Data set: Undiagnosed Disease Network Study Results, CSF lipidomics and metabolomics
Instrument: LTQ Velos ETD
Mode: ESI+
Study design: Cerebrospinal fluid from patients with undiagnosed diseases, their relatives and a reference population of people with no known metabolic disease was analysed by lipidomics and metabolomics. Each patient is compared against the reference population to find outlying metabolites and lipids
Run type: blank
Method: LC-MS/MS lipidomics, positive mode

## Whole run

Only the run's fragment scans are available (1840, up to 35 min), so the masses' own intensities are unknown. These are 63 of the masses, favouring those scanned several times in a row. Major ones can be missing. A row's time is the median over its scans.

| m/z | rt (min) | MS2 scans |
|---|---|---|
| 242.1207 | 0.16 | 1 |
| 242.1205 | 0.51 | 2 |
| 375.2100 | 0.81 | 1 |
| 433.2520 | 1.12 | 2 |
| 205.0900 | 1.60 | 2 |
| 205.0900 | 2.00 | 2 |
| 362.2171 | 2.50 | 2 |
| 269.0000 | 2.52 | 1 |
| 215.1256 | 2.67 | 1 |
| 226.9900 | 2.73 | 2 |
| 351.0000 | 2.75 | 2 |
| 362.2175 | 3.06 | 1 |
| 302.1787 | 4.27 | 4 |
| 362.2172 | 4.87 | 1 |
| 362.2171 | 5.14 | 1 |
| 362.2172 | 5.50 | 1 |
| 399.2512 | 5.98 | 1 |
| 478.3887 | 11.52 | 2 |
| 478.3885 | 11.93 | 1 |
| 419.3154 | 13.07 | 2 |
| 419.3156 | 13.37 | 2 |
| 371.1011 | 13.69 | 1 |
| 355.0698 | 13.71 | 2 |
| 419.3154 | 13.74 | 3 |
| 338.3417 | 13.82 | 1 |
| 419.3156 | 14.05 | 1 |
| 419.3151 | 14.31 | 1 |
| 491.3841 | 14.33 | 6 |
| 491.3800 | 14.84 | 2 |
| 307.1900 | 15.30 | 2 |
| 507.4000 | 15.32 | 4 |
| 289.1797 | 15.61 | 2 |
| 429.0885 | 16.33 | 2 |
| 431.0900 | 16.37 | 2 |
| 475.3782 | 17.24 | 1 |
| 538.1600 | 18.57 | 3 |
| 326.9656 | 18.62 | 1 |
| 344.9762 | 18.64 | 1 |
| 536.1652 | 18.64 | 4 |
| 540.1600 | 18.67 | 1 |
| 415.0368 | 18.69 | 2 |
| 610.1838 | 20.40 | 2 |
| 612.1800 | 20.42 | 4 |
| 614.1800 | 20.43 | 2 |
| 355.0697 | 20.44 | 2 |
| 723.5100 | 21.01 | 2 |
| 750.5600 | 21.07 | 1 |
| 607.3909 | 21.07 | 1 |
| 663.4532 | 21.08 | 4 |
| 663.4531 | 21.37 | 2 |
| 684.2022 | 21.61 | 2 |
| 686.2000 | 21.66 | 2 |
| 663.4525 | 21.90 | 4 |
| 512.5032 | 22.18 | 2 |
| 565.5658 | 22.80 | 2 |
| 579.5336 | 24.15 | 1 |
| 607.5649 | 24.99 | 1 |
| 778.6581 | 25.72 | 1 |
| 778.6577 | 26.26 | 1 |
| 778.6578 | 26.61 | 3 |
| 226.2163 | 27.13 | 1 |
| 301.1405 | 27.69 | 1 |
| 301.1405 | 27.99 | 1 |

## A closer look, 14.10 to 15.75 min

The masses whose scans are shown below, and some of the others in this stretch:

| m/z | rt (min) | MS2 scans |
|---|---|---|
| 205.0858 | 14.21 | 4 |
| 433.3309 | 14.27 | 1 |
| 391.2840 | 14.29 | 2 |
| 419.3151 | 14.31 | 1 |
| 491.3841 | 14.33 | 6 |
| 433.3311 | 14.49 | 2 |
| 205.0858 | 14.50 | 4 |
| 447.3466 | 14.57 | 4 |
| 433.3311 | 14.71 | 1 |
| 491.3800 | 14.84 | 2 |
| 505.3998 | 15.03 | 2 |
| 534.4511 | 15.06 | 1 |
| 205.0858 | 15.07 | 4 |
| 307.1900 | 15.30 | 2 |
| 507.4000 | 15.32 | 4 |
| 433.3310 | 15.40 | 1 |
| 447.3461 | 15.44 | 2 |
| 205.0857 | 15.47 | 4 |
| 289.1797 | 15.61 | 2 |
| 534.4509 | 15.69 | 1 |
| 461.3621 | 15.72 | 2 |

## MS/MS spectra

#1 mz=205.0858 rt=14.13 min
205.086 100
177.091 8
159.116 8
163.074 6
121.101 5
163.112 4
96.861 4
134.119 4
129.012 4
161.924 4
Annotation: Best ion formula, uncertain: C12H13O3+. A better scan would help confirm this.

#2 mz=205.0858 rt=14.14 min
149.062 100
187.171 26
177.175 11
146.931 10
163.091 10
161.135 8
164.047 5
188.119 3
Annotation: Best ion formula, uncertain: C12H13O3+. A better scan would help confirm this. Much of the strong signal is not assigned to this ion.

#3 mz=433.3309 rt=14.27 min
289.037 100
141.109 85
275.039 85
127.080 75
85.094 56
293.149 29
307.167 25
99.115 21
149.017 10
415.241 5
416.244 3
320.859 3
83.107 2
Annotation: Best ion formula, uncertain: C27H45O4+. A better scan would help confirm this. Much of the strong signal is not assigned to this ion.

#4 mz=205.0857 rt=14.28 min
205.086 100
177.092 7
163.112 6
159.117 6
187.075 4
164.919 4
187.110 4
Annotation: Best ion formula, uncertain: C12H13O3+.

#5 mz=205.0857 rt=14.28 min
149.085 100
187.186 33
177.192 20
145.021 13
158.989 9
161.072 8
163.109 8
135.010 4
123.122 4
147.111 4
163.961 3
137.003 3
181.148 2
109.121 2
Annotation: Best ion formula, uncertain: C12H13O3+. A better scan would help confirm this. Much of the strong signal is not assigned to this ion.

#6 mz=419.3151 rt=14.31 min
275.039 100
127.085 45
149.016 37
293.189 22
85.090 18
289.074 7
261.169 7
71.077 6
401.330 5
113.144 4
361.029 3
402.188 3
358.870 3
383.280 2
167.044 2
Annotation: Best ion formula, uncertain: C26H43O4+. A better scan would help confirm this. Much of the strong signal is not assigned to this ion.

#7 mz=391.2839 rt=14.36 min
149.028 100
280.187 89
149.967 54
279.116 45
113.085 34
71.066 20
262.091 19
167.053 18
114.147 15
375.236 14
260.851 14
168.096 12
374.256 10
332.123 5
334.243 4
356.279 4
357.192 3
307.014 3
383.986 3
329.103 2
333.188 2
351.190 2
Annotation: Best ion formula, uncertain: C24H39O4+. Much of the strong signal is not assigned to this ion.

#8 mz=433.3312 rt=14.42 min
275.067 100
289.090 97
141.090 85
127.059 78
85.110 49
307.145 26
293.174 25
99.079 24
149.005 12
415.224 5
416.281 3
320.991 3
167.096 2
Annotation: Best ion formula, uncertain: C27H45O4+. A better scan would help confirm this. Much of the strong signal is not assigned to this ion.

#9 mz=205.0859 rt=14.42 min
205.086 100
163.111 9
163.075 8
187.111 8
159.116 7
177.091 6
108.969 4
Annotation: Best ion formula, uncertain: C12H13O3+. A better scan would help confirm this.

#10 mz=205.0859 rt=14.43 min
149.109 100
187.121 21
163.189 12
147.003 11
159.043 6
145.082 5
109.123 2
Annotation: Best ion formula, uncertain: C12H13O3+. A better scan would help confirm this. Much of the strong signal is not assigned to this ion.

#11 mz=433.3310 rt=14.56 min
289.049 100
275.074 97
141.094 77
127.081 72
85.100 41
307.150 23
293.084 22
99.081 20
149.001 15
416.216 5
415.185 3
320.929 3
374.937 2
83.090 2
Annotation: Best ion formula, uncertain: C27H45O4+. A better scan would help confirm this. Much of the strong signal is not assigned to this ion.

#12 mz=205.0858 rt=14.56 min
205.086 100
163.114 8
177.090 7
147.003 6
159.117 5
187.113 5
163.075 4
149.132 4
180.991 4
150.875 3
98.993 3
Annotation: Best ion formula, uncertain: C12H13O3+. A better scan would help confirm this.

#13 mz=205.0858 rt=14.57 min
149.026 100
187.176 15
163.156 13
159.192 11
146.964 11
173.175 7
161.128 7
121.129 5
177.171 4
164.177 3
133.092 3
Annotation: Best ion formula, uncertain: C12H13O3+. A better scan would help confirm this. Much of the strong signal is not assigned to this ion.

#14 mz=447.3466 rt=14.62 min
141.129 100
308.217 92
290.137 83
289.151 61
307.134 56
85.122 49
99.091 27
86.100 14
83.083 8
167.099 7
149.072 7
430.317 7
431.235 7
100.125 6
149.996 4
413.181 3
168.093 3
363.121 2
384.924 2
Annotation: Best ion formula, uncertain: C28H47O4+. A better scan would help confirm this. Much of the strong signal is not assigned to this ion.

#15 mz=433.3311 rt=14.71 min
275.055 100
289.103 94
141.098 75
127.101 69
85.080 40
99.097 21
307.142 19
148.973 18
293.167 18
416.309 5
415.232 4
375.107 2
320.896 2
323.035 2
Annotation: Best ion formula, uncertain: C27H45O4+. A better scan would help confirm this. Much of the strong signal is not assigned to this ion.

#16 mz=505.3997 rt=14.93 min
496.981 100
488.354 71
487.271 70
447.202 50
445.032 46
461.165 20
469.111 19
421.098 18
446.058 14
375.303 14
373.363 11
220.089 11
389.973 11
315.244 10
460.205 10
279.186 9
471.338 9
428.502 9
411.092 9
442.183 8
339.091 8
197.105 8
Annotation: Best ion formula, uncertain: C30H53N2O4+. A better scan would help confirm this. Much of the strong signal is not assigned to this ion.

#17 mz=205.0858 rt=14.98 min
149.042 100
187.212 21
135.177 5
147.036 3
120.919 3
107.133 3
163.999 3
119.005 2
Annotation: Best ion formula, uncertain: C12H13O3+. A better scan would help confirm this. Much of the strong signal is not assigned to this ion.

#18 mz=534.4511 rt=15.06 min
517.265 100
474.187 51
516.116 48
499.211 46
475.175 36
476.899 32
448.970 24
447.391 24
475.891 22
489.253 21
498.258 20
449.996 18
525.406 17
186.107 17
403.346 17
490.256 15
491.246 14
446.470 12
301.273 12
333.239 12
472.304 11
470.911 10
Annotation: Best ion formula, uncertain: C33H60NO4+. A better scan would help confirm this. Much of the strong signal is not assigned to this ion.

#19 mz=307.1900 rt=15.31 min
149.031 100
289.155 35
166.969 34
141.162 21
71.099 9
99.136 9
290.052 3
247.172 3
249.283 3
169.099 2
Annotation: Composition C18H27O4+; not identified further. A better scan would help confirm this. Much of the strong signal is not assigned to this ion.

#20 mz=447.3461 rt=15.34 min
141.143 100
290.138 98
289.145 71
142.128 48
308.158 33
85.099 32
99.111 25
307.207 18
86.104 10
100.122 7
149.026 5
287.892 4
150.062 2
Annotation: Best ion formula, uncertain: C28H47O4+. A better scan would help confirm this. Much of the strong signal is not assigned to this ion.

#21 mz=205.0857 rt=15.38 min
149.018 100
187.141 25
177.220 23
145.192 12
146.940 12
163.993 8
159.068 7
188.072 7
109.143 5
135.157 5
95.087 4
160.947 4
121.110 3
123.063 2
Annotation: Composition C12H13O3+; not identified further. A better scan would help confirm this. Much of the strong signal is not assigned to this ion.

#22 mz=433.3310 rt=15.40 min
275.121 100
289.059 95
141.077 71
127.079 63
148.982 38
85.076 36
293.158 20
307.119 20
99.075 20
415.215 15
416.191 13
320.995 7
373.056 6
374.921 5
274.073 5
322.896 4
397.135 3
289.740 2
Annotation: Best ion formula, uncertain: C27H45O4+. A better scan would help confirm this. Much of the strong signal is not assigned to this ion.

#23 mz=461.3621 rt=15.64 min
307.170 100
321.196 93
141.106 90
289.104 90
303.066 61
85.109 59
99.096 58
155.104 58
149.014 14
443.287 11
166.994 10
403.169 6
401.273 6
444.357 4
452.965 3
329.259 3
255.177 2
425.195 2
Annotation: Composition C29H49O4+; not identified further. A better scan would help confirm this. Much of the strong signal is not assigned to this ion.

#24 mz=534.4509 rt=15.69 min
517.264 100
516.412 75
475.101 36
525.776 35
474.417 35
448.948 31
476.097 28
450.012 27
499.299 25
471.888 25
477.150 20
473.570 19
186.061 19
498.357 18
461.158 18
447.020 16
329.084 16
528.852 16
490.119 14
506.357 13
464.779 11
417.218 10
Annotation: Composition C33H60NO4+; not identified further. A better scan would help confirm this. Much of the strong signal is not assigned to this ion.

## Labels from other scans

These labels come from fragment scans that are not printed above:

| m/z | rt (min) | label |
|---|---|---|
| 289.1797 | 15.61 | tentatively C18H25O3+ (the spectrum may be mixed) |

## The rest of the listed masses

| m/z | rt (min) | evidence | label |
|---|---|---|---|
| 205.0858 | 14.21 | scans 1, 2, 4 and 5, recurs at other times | tentatively C12H13O3+ (perhaps background, or a peak's tail) |
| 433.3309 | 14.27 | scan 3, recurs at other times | tentatively C27H45O4+ (the spectrum may be mixed) (perhaps background, or a peak's tail) |
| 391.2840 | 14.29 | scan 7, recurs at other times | tentatively C24H39O4+ (the spectrum may be mixed) (perhaps background, or a peak's tail) |
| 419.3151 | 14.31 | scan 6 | tentatively C26H43O4+ (the spectrum may be mixed) |
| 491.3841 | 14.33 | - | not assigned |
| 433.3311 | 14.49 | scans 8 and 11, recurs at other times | tentatively C27H45O4+ (the spectrum may be mixed) (perhaps background, or a peak's tail) |
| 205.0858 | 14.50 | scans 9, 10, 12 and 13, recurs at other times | tentatively C12H13O3+ (perhaps background, or a peak's tail) |
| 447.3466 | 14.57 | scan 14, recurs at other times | tentatively C28H47O4+ (the spectrum may be mixed) (perhaps background, or a peak's tail) |
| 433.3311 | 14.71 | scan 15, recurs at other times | tentatively C27H45O4+ (the spectrum may be mixed) (perhaps background, or a peak's tail) |
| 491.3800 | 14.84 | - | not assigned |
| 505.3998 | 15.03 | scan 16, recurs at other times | tentatively C30H53N2O4+ (the spectrum may be mixed) (perhaps background, or a peak's tail) |
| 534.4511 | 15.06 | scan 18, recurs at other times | tentatively C33H60NO4+ (the spectrum may be mixed) (perhaps background, or a peak's tail) |
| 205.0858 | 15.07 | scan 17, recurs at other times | tentatively C12H13O3+ (the spectrum may be mixed) (perhaps background, or a peak's tail) |
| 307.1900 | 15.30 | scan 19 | probably C18H27O4+ (the spectrum may be mixed) |
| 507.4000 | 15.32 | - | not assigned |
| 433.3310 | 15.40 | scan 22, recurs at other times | tentatively C27H45O4+ (the spectrum may be mixed) (perhaps background, or a peak's tail) |
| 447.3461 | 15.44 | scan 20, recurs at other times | tentatively C28H47O4+ (the spectrum may be mixed) (perhaps background, or a peak's tail) |
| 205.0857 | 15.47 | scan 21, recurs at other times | probably C12H13O3+ (the spectrum may be mixed) (perhaps background, or a peak's tail) |
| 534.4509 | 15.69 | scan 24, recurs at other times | probably C33H60NO4+ (the spectrum may be mixed) (perhaps background, or a peak's tail) |
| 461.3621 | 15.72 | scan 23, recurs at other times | probably C29H49O4+ (the spectrum may be mixed) (perhaps background, or a peak's tail) |